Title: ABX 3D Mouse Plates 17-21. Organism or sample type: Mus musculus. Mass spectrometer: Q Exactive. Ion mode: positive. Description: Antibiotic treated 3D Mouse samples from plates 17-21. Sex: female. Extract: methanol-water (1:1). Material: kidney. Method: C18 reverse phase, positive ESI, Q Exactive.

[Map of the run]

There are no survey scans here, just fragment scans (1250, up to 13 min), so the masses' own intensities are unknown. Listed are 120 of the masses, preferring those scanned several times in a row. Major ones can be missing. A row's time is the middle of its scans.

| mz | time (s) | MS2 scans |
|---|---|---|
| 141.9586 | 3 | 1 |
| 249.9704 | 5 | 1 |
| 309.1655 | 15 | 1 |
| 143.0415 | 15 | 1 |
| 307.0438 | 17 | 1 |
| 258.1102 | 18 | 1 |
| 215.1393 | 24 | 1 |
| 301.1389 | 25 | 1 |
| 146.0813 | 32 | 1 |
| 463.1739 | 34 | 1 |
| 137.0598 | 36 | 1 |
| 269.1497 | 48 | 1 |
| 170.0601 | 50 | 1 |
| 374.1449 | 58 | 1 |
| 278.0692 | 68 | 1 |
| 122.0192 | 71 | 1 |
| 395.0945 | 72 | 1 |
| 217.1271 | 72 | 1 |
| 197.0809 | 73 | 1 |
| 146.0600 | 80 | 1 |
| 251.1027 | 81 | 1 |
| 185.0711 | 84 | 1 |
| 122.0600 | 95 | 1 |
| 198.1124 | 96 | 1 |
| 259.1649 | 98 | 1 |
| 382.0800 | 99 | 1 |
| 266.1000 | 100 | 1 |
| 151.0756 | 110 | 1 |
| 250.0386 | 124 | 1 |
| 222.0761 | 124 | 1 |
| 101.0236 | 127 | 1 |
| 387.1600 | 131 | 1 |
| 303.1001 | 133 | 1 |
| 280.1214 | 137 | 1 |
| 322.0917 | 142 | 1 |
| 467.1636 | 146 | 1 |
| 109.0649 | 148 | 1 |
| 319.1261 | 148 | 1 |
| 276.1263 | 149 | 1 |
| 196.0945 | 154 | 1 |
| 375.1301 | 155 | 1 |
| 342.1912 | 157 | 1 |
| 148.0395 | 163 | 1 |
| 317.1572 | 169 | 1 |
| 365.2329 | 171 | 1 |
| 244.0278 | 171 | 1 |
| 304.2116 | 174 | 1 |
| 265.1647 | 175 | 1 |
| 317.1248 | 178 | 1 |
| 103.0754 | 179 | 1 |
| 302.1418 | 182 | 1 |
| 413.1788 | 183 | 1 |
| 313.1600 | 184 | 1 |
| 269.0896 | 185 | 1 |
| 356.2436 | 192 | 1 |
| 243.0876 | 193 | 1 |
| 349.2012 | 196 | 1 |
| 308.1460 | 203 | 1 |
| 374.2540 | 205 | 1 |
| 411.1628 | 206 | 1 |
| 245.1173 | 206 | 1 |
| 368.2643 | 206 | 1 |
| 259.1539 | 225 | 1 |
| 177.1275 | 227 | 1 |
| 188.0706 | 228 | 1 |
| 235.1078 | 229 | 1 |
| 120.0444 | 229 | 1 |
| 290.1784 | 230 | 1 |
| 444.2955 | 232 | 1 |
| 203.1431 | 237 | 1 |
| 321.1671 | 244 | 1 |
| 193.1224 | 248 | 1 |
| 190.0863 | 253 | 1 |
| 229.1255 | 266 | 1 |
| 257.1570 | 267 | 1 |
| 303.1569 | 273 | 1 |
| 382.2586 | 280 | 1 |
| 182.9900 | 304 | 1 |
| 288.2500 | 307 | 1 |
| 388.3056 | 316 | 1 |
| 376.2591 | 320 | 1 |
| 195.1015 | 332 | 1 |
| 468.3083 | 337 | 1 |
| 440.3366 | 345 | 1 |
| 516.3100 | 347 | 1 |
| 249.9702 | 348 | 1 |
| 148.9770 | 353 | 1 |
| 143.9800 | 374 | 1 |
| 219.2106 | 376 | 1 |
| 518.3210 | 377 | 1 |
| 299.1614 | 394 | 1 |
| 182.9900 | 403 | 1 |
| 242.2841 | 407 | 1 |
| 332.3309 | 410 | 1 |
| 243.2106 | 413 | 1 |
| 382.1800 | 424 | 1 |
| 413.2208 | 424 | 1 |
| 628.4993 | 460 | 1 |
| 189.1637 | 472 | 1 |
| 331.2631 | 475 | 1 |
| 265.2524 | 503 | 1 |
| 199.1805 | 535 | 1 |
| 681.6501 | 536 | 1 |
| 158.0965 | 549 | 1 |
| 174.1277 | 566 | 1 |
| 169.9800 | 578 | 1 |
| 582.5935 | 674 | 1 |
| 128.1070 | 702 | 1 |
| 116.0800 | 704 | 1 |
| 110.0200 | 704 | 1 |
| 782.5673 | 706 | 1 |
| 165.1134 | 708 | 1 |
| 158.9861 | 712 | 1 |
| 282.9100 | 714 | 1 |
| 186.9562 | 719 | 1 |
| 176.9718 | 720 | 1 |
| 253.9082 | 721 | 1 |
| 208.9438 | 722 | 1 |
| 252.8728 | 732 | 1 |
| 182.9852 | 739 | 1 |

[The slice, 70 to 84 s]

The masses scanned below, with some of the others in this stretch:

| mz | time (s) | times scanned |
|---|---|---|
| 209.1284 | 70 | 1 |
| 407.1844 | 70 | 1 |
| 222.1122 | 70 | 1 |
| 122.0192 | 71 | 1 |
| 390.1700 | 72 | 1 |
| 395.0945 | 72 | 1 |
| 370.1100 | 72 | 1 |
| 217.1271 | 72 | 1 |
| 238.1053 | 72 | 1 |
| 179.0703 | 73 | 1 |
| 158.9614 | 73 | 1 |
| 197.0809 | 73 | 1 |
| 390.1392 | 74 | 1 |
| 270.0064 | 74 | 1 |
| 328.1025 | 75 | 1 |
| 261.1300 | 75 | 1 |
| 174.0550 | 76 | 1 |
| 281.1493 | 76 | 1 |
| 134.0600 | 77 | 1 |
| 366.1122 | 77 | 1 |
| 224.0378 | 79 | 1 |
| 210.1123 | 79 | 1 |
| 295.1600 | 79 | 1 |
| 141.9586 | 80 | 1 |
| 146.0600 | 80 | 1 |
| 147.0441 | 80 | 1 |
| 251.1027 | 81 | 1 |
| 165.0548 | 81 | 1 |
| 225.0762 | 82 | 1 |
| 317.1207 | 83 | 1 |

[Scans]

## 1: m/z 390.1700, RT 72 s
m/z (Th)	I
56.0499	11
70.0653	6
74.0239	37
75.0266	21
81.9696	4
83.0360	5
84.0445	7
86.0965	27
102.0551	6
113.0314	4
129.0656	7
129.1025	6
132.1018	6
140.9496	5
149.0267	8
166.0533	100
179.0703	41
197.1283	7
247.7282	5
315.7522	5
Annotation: Likely formula C16H27N3O6S ([M+H]+, ion C16H28N3O6S+). Confidence 0.70. Class: Polypeptides.
Peak assignments: 197.1283 C10H17N2O2+; 179.0703 C10H11O3+; 166.0533 C5H12NO3S+; 149.0267 C5H9O3S+; 140.9496 CHO6S+; 132.1018 C6H14NO2+; 129.1025 C6H13N2O+; 129.0656 C5H9N2O2+; 102.0551 C4H8NO2+; 86.0965 C5H12N+; 84.0445 C4H6NO+; 75.0266 C3H7S+; 74.0239 C2H4NO2+; 70.0653 C4H8N+; 56.0499 C3H6N+
Structure candidates for C16H27N3O6S [M+H]+, most likely first: CCC(C)C(NC(=O)C1CCC(=O)N1)C(=O)NC(CCS(C)=O)C(=O)O (in silico), p=11%; CC(C)CC(NC(=O)C1CCC(=O)N1)C(=O)NC(CCS(C)=O)C(=O)O (in silico), p=3%; something else, p=86%

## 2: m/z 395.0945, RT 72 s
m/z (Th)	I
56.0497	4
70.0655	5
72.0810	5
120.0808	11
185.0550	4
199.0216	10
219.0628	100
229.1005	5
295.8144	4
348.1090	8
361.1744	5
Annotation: Losses from the precursor: C6H8O6 to 219.0628. Small ions: 120.0808 C8H10N+, 72.0810 C4H10N+, 70.0655 C4H8N+. No confident formula. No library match.

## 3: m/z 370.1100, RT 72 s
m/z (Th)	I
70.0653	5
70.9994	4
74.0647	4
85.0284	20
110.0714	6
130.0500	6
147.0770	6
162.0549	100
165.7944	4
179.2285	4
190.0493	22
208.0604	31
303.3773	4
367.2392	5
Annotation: Small ions: 130.0500 C5H8NO3+, 110.0714 C5H8N3+, 85.0284 C4H5O2+. No confident formula. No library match.

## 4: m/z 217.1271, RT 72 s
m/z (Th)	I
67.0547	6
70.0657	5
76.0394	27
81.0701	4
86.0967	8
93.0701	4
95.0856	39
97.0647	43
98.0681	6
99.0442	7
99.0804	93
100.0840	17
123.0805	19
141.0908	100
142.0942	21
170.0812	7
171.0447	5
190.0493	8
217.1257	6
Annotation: Small ions: 99.0804 C6H11O+, 99.0442 C5H7O2+, 97.0647 C6H9O+, 95.0856 C7H11+, 76.0394 C2H6NO2+, 67.0547 C5H7+. No confident formula. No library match.

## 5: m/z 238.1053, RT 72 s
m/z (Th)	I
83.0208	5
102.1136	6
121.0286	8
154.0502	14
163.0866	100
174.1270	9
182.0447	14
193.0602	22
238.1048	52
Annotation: No confident formula. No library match.

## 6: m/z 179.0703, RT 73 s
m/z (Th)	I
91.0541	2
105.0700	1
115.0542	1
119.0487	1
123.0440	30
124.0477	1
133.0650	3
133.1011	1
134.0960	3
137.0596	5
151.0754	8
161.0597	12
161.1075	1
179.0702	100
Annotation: The ion is C10H11O3+. Confidence 1.00.
Peak assignments: 179.0702 precursor; 161.0597 C10H9O2+; 151.0754 C9H11O2+; 137.0596 C8H9O2+; 133.0650 C9H9O+; 123.0440 C7H7O2+; 115.0542 C9H7+; 105.0700 C8H9+; 91.0541 C7H7+

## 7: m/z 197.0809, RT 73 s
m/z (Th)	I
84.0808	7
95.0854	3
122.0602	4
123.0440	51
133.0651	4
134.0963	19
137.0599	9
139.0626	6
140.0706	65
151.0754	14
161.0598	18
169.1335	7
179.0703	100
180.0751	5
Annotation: Likely formula C10H12O4 ([M+H]+, ion C10H13O4+). Confidence 0.83.
Peak assignments: 179.0703 C10H11O3+; 161.0598 C10H9O2+; 151.0754 C9H11O2+; 137.0599 C8H9O2+; 123.0440 C7H7O2+

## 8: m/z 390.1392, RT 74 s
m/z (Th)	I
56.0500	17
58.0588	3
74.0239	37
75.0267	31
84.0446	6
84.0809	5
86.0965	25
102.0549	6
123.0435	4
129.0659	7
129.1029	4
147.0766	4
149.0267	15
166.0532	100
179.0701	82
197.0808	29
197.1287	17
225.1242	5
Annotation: Small ions: 129.0659 C5H9N2O2+, 102.0549 C4H8NO2+, 86.0965 C5H12N+, 84.0809 C5H10N+, 84.0446 C4H6NO+, 74.0239 C2H4NO2+, 56.0500 C3H6N+. No confident formula. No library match.

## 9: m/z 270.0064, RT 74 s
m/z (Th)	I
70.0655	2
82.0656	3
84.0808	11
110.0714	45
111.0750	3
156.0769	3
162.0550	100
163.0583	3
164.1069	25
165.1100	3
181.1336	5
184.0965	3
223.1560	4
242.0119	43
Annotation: The ion is C10H8NO6S+. Confidence 0.98.
Peak assignments: 242.0119 C9H8NO5S+; 162.0550 C9H8NO2+
Structure candidates for C10H7NO6S [M+H]+, most likely first: O=C(O)c1ccc2cccc(OS(=O)(=O)O)c2n1 (in silico), p=13%; O=C(O)c1cc(OS(=O)(=O)O)c2ccccc2n1 (in silico), p=7%; something else, p=80%

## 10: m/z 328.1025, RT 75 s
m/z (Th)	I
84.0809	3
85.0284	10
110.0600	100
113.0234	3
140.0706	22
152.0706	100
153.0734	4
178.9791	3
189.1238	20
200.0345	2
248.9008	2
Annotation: [M+H]+ of C14H17NO8; a weak lead is CC(=O)Nc1ccccc1OC1OC(C(=O)O)C(O)C(O)C1O or something close to it. Confidence 0.53. Class: Organooxygen compounds.
Peak assignments: 152.0706 C8H10NO2+; 140.0706 C7H10NO2+; 110.0600 C6H8NO+; 85.0284 C4H5O2+

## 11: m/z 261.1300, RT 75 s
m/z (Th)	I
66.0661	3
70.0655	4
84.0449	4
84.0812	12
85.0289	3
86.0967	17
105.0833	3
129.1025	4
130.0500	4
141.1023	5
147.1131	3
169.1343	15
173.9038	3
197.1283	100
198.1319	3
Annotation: No confident formula. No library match.

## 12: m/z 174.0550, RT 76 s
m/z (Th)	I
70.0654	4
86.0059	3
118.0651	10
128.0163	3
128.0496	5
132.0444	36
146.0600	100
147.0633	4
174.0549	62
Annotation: The ion is C10H8NO2+. Confidence 1.00. Class: Indoles and derivatives.
Peak assignments: 174.0549 precursor; 146.0600 C9H8NO+; 132.0444 C8H6NO+; 128.0496 C9H6N+; 118.0651 C8H8N+

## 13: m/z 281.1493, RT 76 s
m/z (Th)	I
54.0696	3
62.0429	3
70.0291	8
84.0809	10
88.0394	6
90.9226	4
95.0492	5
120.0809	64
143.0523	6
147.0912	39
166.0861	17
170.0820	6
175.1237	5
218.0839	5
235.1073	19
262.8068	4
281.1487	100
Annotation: Ion formula probably C14H21N2O4+. Confidence 0.69.
Peak assignments: 281.1487 precursor; 235.1073 C12H15N2O3+; 175.1237 C11H15N2+; 170.0820 C8H12NO3+; 166.0861 C9H12NO2+; 147.0912 C9H11N2+; 120.0809 C8H10N+; 95.0492 C6H7O+; 88.0394 C3H6NO2+; 84.0809 C5H10N+; 70.0291 C3H4NO+

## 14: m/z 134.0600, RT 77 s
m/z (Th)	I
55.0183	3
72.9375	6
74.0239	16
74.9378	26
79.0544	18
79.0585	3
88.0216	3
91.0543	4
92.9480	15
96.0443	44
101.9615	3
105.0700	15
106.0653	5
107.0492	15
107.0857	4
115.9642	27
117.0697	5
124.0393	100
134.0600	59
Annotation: Ion formula probably C8H8NO+. Much of the strong signal is not assigned to this ion.

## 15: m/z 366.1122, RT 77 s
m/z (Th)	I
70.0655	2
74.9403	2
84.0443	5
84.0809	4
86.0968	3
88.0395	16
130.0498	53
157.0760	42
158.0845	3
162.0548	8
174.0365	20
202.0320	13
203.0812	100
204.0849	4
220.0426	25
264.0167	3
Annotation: Ion formula probably C16H20N3O5S+. Confidence 0.66.
Peak assignments: 220.0426 C11H10NO2S+; 203.0812 C11H11N2O2+; 202.0320 C11H8NOS+; 174.0365 C10H8NS+; 162.0548 C9H8NO2+; 157.0760 C10H9N2+; 130.0498 C5H8NO3+; 88.0395 C3H6NO2+; 84.0443 C4H6NO+
Structure candidates for C16H19N3O5S [M+H]+, most likely first: CC(=O)NC(CSC(c1c[nH]c2ccccc12)C(N)C(=O)O)C(=O)O (in silico), p=17%; something else, p=83%

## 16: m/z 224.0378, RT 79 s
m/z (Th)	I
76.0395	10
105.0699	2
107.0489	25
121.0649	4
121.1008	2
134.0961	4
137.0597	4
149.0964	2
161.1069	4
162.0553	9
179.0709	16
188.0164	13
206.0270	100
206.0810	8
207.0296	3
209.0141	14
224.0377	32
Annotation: Ion C10H10NO3S+; neutral C10H9NO3S, RDBE 7; structure open.
Peak assignments: 224.0377 precursor; 209.0141 C9H7NO3S+•; 206.0270 C10H8NO2S+; 188.0164 C10H6NOS+; 162.0553 C9H8NO2+; 137.0597 C8H9O2+; 107.0489 C7H7O+; 76.0395 C2H6NO2+

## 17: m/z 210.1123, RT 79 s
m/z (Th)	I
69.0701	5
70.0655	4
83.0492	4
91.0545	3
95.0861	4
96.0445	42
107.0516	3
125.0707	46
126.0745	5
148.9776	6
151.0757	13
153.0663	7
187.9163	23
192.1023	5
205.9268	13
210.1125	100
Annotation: Likely formula C11H15NO3 ([M+H]+, ion C11H16NO3+).

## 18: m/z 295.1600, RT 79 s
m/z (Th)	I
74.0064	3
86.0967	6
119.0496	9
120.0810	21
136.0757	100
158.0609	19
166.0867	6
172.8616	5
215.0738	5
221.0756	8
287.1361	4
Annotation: Small ions: 136.0757 C8H10NO+, 120.0810 C8H10N+, 86.0967 C5H12N+. No confident formula. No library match.

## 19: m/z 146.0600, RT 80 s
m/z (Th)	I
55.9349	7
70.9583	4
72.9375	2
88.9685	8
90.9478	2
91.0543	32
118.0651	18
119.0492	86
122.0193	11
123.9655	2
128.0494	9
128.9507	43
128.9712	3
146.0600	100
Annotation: The ion is C9H8NO+. Confidence 0.90.
Peak assignments: 146.0600 precursor; 128.0494 C9H6N+; 119.0492 C8H7O+; 118.0651 C8H8N+; 91.0543 C7H7+

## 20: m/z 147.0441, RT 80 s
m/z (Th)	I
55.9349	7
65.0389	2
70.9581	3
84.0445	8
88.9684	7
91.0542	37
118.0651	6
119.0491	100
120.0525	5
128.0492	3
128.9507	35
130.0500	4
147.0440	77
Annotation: The ion is C9H7O2+. Confidence 1.00.
Peak assignments: 147.0440 precursor; 119.0491 C8H7O+; 91.0542 C7H7+

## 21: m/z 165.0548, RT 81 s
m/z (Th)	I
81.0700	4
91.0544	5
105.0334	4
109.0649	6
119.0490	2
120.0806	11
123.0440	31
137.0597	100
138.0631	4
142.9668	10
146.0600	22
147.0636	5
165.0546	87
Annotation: Losses from the precursor: CO to 137.0597, C2H2O to 123.0440. Formula candidates: C9H9O3+, score 0.92. If C9H9O3+: assigned ions: 137.0597 C8H9O2+, 123.0440 C7H7O2+, 109.0649 C7H9O+, 91.0544 C7H7+. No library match.

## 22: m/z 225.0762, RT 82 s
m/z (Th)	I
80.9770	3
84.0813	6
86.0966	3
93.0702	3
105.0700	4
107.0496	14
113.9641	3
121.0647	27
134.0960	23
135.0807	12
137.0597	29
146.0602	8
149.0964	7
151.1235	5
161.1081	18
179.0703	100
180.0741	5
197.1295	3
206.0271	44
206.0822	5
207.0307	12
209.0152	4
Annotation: Ion formula probably C11H13O5+. Confidence 0.86.
Peak assignments: 179.0703 C10H11O3+; 137.0597 C8H9O2+; 135.0807 C9H11O+; 121.0647 C8H9O+; 107.0496 C7H7O+

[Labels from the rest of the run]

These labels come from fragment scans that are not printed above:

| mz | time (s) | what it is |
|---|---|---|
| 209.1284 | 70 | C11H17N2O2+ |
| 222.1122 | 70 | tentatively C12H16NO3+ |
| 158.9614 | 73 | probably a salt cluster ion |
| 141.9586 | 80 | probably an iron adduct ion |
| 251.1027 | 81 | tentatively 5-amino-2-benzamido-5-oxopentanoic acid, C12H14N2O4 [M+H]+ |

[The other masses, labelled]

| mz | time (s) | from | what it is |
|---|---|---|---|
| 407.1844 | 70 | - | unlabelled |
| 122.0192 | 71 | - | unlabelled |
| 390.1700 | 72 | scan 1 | probably C16H27N3O6S [M+H]+ |
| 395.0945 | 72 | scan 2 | unlabelled |
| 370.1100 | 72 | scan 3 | unlabelled |
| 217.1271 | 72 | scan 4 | unlabelled |
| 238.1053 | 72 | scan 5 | unlabelled |
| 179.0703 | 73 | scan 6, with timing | probably [M+H-H2O]+ of the molecule that gives 197.0809 (C10H12O4) |
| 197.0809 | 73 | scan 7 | probably C10H12O4 [M+H]+ |
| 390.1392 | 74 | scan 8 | unlabelled |
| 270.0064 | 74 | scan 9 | C10H8NO6S+ |
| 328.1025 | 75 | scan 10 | tentatively CC(=O)Nc1ccccc1OC1OC(C(=O)O)C(O)C(O)C1O or an isomer, C14H17NO8 [M+H]+ |
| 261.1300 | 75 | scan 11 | unlabelled |
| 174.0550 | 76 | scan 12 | C10H8NO2+ |
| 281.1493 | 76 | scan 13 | tentatively C14H21N2O4+ |
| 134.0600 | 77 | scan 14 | tentatively C8H8NO+ (the spectrum may be mixed) |
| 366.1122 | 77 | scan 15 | tentatively C16H20N3O5S+ |
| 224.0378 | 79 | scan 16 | C10H10NO3S+ |
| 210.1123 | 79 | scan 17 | probably C11H15NO3 [M+H]+ |
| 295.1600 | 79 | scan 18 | unlabelled |
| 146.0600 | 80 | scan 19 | C9H8NO+ |
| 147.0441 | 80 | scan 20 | C9H7O2+ |
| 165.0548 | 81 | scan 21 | unlabelled |
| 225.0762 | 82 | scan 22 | tentatively C11H13O5+ |
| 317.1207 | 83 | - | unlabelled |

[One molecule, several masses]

- At 73 s, 2 masses probably come from one molecule, C10H12O4: 197.0809 [M+H]+ and 179.0703 [M+H-H2O]+.